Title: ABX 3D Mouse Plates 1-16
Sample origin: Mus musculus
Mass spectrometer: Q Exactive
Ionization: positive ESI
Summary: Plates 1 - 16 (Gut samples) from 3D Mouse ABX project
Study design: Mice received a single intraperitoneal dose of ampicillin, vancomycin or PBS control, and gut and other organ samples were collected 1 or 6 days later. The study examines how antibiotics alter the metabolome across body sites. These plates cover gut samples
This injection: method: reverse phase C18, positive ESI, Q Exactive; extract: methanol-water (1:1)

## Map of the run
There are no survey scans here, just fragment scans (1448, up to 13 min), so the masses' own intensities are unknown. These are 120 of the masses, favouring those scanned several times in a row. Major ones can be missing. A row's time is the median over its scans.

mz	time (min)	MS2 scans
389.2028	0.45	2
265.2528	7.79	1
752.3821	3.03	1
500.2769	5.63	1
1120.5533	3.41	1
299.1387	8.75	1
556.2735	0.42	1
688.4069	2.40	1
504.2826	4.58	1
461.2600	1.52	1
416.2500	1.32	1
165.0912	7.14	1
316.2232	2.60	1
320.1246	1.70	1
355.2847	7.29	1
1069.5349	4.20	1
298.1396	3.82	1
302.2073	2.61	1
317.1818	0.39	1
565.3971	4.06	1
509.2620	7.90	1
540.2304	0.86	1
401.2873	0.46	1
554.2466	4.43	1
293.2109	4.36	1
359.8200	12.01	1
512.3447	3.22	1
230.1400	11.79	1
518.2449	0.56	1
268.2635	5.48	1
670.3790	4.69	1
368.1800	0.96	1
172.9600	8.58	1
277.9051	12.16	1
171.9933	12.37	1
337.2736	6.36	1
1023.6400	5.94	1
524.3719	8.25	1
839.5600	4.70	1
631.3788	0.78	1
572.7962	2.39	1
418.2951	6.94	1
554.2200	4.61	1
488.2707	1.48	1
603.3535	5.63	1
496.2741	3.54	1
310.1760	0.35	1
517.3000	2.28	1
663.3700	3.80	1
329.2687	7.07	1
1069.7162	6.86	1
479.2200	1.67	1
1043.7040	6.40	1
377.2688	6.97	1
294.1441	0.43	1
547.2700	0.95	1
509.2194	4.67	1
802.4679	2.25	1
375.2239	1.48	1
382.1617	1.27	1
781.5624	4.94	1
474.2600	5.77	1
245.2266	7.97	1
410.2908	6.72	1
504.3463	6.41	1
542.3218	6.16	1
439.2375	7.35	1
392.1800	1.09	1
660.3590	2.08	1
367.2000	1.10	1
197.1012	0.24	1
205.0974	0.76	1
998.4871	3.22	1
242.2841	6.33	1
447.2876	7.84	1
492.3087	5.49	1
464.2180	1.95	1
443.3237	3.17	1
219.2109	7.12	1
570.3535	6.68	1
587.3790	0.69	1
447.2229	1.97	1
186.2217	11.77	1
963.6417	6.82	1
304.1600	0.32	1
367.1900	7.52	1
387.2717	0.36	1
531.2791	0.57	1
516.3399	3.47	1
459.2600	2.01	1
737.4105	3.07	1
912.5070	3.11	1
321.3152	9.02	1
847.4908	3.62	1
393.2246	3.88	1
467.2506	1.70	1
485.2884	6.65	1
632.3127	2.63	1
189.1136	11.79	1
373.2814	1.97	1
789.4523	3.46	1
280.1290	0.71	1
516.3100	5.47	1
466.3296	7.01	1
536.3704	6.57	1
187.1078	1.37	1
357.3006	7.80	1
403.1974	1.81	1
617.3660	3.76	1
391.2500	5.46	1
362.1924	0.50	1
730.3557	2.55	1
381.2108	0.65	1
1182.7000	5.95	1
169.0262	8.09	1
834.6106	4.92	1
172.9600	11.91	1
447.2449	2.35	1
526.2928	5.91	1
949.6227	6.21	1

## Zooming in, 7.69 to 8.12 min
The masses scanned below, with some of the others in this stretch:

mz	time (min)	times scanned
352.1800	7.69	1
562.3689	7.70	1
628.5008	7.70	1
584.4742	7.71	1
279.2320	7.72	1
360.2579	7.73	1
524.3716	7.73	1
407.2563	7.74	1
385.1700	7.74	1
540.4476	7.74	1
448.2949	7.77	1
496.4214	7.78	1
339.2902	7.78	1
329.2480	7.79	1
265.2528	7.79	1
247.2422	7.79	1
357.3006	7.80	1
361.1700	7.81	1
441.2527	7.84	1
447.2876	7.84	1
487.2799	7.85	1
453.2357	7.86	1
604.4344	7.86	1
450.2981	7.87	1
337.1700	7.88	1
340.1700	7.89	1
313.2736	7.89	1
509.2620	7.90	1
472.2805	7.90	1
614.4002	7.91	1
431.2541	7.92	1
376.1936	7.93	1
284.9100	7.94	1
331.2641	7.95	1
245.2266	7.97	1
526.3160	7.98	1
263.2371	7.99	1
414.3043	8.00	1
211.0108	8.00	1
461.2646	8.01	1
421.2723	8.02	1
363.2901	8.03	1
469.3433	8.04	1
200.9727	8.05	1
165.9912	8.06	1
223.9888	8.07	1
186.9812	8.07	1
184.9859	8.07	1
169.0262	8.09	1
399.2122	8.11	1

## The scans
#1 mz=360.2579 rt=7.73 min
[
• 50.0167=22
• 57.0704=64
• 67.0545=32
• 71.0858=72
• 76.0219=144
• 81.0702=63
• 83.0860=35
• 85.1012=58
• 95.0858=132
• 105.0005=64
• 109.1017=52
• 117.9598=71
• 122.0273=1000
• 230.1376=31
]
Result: Tentatively N-palmitoyl-cysteine, CCCCCCCCCCCCCCCC(=O)NC(CS)C(=O)O or a related isomer (C19H37NO3S, [M+H]+). Estimated probability 0.69. Likely class: Carboxylic acids and derivatives.
Peak formulas, by exact mass: 122.0273 C3H8NO2S+ | 109.1017 C8H13+ | 105.0005 C3H5O2S+ | 95.0858 C7H11+ | 85.1012 C6H13+ | 81.0702 C6H9+ | 76.0219 C2H6NS+ | 71.0858 C5H11+ | 57.0704 C4H9+

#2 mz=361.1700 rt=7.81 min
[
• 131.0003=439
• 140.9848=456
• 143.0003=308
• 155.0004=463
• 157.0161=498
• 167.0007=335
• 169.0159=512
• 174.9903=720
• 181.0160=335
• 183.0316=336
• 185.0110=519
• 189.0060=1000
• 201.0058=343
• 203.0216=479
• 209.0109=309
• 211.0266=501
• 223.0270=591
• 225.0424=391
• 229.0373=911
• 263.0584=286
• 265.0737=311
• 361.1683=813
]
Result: Likely nickel adduct ion: NiC17H35O2S+. Estimated probability 0.69.

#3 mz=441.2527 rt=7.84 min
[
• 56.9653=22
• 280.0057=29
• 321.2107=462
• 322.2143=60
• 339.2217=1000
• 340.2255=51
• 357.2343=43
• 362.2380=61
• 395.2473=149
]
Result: Neutral losses: CH2O2 to 395.2473. Tentative formulas, best first: C21H37N4O4S+ 0.32.

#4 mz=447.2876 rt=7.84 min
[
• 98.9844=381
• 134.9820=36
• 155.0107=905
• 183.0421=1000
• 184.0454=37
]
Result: Tentative formulas, best first: C23H44O6P+ 0.69. If right, neutral C23H43O6P, [M+H]+. Under C23H44O6P+: peaks explained: 183.0421 C5H12O5P+, 155.0107 C3H8O5P+, 98.9844 H4O4P+.

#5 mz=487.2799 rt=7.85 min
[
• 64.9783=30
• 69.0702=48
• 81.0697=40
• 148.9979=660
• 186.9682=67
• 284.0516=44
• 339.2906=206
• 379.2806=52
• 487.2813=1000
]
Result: Tentatively CCCCCCCCC=CCCCCCCCC(=O)OCC(O)COP(=O)(O)OCC or a related isomer (C23H45O7P, [M+Na]+). Estimated probability 0.52. Likely class: Glycerophospholipids.
Peak formulas, by exact mass: 487.2813 precursor | 339.2906 C21H39O3+ | 148.9979 C2H7NaO4P+ | 81.0697 C6H9+ | 69.0702 C5H9+

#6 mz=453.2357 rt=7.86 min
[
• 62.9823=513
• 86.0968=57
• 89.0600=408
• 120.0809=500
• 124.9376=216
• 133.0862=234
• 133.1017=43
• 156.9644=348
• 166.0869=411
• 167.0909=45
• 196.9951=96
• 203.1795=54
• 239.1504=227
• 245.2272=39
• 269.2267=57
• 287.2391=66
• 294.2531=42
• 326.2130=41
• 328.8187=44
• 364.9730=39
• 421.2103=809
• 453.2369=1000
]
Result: Neutral losses: CH4O to 421.2103. Fragments with one fitting formula: 166.0869 C9H12NO2+, 133.1017 C10H13+, 133.0862 C6H13O3+, 120.0809 C8H10N+, 89.0600 C4H9O2+, 86.0968 C5H12N+.

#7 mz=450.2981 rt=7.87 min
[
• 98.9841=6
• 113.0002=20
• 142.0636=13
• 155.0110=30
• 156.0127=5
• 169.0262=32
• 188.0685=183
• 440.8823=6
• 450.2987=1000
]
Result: Probably FA 18:2 amide of phenylalanine, C27H41NO3, as [M+Na]+. Another ion of the same compound would help confirm this. Estimated probability 0.87.
Peak formulas, by exact mass: 450.2987 precursor | 188.0685 C9H11NNaO2+ | 169.0262 C9H6NaO2+ | 142.0636 C8H9NNa+

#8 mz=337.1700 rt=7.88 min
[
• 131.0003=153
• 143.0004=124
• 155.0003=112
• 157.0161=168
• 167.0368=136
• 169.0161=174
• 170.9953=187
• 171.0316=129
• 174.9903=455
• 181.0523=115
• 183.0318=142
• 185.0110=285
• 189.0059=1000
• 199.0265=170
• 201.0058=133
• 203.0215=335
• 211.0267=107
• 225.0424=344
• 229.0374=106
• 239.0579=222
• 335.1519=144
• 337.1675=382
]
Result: Likely nickel adduct ion: NiC15H35O2S+. Estimated probability 0.66.

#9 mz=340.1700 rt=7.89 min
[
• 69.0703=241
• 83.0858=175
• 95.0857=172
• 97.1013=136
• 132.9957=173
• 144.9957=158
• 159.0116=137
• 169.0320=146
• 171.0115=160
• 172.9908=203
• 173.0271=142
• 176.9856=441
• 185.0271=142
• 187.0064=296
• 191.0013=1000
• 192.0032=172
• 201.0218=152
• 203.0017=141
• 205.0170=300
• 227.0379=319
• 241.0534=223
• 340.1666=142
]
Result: Fragments with one fitting formula: 97.1013 C7H13+, 95.0857 C7H11+, 83.0858 C6H11+, 69.0703 C5H9+.

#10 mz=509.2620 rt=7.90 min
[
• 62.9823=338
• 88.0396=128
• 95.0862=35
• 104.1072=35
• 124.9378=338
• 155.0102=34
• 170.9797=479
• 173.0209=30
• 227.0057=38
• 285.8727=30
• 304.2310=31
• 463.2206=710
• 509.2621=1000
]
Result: Elutes with scan 5, and the two masses fit one molecule, C23H45O7P, as [M+Na]+ there and [M+2Na-H]+ here. Going by this scan only: Neutral losses: C2H6O to 463.2206. Fragments with one fitting formula: 88.0396 C3H6NO2+.

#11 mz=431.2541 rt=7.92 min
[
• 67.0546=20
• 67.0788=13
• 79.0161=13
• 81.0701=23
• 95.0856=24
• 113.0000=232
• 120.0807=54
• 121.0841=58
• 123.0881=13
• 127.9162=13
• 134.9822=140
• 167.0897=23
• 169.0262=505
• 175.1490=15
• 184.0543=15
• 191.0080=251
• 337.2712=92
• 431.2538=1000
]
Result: Fragments with one fitting formula: 120.0807 C8H10N+. Tentative formulas, best first: C20H41NaO6P+ 0.38.

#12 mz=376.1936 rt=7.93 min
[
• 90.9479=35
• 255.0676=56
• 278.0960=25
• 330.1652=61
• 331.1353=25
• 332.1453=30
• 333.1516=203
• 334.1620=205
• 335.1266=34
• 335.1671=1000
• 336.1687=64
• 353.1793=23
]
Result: Tentative formulas, best first: C21H30NO3S+ 0.35.

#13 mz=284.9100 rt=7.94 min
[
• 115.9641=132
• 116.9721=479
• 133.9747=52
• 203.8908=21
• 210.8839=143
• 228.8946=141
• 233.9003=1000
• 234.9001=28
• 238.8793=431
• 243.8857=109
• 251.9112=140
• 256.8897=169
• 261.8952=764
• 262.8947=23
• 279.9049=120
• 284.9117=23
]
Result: Reads as inorganic or metal-containing ion. Estimated probability 0.80.

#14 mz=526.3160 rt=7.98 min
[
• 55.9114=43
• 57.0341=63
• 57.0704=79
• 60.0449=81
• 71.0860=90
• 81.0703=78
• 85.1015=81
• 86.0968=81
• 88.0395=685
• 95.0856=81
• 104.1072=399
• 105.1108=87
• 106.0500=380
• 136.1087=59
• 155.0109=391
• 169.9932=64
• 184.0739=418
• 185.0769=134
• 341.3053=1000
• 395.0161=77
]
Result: A weak lead: LPS 18:0, C24H48NO9P, [M+H]+. Estimated probability 0.90.
Peak formulas, by exact mass: 341.3053 C21H41O3+ | 184.0739 C5H15NO4P+ | 155.0109 C3H8O5P+ | 106.0500 C3H8NO3+ | 104.1072 C5H14NO+ | 95.0856 C7H11+ | 88.0395 C3H6NO2+ | 86.0968 C5H12N+ | 85.1015 C6H13+ | 81.0703 C6H9+ | 71.0860 C5H11+ | 60.0449 C2H6NO+ | 57.0704 C4H9+ | 57.0341 C3H5O+

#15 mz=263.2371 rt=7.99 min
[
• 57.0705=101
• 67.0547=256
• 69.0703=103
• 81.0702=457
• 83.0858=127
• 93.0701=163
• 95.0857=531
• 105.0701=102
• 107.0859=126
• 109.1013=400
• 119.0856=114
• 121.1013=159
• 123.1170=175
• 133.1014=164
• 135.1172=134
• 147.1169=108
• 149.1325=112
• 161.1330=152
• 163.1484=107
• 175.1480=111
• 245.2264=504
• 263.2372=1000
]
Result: Ion formula C18H31O+; adduct and structure open. Estimated probability 1.00. Likely class: Fatty Acyls.
Peak formulas, by exact mass: 263.2372 precursor | 245.2264 C18H29+ | 175.1480 C13H19+ | 163.1484 C12H19+ | 161.1330 C12H17+ | 149.1325 C11H17+ | 147.1169 C11H15+ | 135.1172 C10H15+ | 133.1014 C10H13+ | 123.1170 C9H15+ | 121.1013 C9H13+ | 119.0856 C9H11+ | 109.1013 C8H13+ | 107.0859 C8H11+ | 105.0701 C8H9+ | 95.0857 C7H11+ | 93.0701 C7H9+ | 83.0858 C6H11+ | 81.0702 C6H9+ | 69.0703 C5H9+ | 67.0547 C5H7+ | 57.0705 C4H9+

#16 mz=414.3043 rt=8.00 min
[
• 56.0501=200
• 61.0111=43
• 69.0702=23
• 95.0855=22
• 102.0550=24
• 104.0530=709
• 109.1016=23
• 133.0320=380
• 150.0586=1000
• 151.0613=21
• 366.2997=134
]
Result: Probably FA 18:1 amide of methionine, C23H43NO3S, as [M+H]+. Estimated probability 0.79.
Peak formulas, by exact mass: 366.2997 C22H40NO3+ | 150.0586 C5H12NO2S+ | 133.0320 C5H9O2S+ | 104.0530 C4H10NS+ | 61.0111 C2H5S+ | 56.0501 C3H6N+

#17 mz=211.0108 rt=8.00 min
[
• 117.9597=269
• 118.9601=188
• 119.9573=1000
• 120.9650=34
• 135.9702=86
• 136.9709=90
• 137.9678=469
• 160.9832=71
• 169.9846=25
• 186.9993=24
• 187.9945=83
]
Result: Reads as inorganic or metal-containing ion. Estimated probability 0.80.

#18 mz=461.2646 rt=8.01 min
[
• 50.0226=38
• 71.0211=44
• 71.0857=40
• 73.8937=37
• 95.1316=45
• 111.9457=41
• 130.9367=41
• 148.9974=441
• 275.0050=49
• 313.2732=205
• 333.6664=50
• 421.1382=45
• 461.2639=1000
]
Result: Likely formula C21H43O7P ([M+Na]+, ion C21H43NaO7P+). Estimated probability 0.73. Likely class: Glycerophospholipids. This scan alone may not settle the call.
Possible structures for C21H43O7P [M+Na]+ (probability): CCCCCCCCCCCCCCCC(=O)OCC(O)COP(=O)(OC)OC 0.17 | CCCCCCCCCCCCCCCC(=O)OCC(O)COP(=O)(O)OCC 0.16 | not listed 0.67
Peak formulas, by exact mass: 461.2639 precursor | 313.2732 C19H37O3+ | 148.9974 C2H7NaO4P+ | 71.0857 C5H11+

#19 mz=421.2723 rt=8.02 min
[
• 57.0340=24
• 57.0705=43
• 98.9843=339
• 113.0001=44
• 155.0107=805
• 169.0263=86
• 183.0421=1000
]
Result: Best ion formula, uncertain: C21H42O6P+. Estimated probability 0.58.
Peak formulas, by exact mass: 183.0421 C5H12O5P+ | 169.0263 C4H10O5P+ | 155.0107 C3H8O5P+ | 113.0001 CH6O4P+ | 98.9843 H4O4P+ | 57.0705 C4H9+

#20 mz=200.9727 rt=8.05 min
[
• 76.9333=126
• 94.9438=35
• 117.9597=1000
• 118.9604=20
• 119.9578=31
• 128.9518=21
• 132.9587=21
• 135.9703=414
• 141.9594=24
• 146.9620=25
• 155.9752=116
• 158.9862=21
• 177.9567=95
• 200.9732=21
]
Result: Reads as inorganic or metal-containing ion. Estimated probability 0.80.

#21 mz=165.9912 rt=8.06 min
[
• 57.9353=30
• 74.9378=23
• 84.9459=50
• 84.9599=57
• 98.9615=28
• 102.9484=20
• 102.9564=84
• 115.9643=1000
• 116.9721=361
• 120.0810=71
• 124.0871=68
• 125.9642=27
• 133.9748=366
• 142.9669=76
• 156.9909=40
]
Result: Reads as inorganic or metal-containing ion. Estimated probability 0.80.

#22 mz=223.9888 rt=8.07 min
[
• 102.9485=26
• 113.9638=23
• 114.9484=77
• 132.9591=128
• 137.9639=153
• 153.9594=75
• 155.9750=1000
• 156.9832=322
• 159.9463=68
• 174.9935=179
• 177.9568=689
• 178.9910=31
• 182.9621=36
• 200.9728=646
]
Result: Reads as inorganic or metal-containing ion. Estimated probability 0.80.

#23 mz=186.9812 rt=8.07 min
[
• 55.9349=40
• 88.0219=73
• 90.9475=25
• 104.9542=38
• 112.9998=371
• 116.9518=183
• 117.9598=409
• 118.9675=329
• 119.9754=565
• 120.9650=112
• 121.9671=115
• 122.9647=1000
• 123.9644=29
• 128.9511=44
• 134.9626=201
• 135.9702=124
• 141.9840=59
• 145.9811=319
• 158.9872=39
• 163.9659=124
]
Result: Reads as inorganic or metal-containing ion. Estimated probability 0.80.

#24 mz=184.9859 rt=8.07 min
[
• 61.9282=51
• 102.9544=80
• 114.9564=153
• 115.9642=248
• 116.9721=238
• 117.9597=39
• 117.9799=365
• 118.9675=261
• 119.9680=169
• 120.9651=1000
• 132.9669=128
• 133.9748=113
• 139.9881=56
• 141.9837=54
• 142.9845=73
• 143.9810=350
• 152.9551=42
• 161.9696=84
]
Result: Reads as inorganic or metal-containing ion. Estimated probability 0.80.

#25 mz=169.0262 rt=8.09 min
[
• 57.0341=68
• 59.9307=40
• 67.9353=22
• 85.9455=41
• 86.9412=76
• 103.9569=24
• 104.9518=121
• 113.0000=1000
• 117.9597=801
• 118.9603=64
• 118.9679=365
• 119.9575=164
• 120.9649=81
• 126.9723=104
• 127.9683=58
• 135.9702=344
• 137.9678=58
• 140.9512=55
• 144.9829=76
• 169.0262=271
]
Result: Ion formula C4H10O5P+; adduct and structure open. This scan alone may not settle the call. Much of the strong signal is not assigned to this ion.

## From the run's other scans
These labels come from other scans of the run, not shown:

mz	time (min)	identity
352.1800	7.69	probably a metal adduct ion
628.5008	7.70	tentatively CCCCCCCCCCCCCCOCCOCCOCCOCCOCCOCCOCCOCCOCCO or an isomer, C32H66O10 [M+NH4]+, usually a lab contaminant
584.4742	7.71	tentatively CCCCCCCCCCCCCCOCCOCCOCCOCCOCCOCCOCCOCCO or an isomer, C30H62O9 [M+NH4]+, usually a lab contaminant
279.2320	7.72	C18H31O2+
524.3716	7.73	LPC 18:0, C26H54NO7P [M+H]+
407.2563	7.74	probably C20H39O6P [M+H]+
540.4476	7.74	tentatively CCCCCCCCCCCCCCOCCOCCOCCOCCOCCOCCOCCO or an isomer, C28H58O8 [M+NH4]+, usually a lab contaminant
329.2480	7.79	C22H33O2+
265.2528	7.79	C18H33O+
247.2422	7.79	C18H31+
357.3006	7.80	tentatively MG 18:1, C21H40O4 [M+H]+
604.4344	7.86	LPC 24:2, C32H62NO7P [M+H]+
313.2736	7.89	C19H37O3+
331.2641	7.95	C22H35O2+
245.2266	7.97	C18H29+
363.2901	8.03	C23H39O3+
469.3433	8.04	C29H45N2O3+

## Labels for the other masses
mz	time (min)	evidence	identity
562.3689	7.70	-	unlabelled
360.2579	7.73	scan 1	tentatively N-palmitoyl-cysteine or an isomer, C19H37NO3S [M+H]+
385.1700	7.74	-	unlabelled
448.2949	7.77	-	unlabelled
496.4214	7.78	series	likely a PEG-type polymer or detergent, in a series with steps of C2H4O
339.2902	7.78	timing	probably [M+H-H2O]+ of the molecule that gives 357.3006 (tentatively MG 18:1)
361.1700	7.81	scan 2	probably a nickel adduct ion
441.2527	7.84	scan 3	unlabelled
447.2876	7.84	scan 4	unlabelled
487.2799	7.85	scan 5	tentatively CCCCCCCCC=CCCCCCCCC(=O)OCC(O)COP(=O)(O)OCC or an isomer, C23H45O7P [M+Na]+
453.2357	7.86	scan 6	unlabelled
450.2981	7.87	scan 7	likely FA 18:2 amide of phenylalanine, C27H41NO3 [M+Na]+
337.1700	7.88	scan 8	probably a nickel adduct ion
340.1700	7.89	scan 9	unlabelled
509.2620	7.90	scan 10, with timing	probably [M+2Na-H]+ of the molecule that gives 487.2799 (tentatively CCCCCCCCC=CCCCCCCCC(=O)OCC(O)COP(=O)(O)OCC or an isomer)
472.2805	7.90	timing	probably [M+2Na-H]+ of the molecule that gives 450.2981 (likely FA 18:2 amide of phenylalanine)
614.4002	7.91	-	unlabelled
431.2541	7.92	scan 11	unlabelled
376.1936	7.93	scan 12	unlabelled
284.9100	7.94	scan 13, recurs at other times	probably an inorganic or metal-containing ion (perhaps background, or a peak's tail)
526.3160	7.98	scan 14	tentatively LPS 18:0, C24H48NO9P [M+H]+
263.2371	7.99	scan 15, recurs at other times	C18H31O+ (perhaps background, or a peak's tail)
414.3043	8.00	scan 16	likely FA 18:1 amide of methionine, C23H43NO3S [M+H]+
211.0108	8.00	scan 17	probably an inorganic or metal-containing ion
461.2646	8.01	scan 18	probably C21H43O7P [M+Na]+
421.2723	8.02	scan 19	tentatively C21H42O6P+
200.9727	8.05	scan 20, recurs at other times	probably an inorganic or metal-containing ion (perhaps background, or a peak's tail)
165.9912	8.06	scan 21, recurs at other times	probably an inorganic or metal-containing ion (perhaps background, or a peak's tail)
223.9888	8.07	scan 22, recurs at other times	probably an inorganic or metal-containing ion (perhaps background, or a peak's tail)
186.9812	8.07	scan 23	probably an inorganic or metal-containing ion
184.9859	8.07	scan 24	probably an inorganic or metal-containing ion
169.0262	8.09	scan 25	probably C4H10O5P+ (the spectrum may be mixed)
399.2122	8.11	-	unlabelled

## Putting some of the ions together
- At 7.80 min, 2 masses probably come from one molecule, tentatively MG 18:1 (C21H40O4): 357.3006 [M+H]+ and 339.2902 [M+H-H2O]+.
- At 7.85 min, 2 masses probably come from one molecule, tentatively CCCCCCCCC=CCCCCCCCC(=O)OCC(O)COP(=O)(O)OCC or an isomer (C23H45O7P): 487.2799 [M+Na]+ and 509.2620 [M+2Na-H]+.
- At 7.87 min, 2 masses probably come from one molecule, likely FA 18:2 amide of phenylalanine (C27H41NO3): 450.2981 [M+Na]+ and 472.2805 [M+2Na-H]+.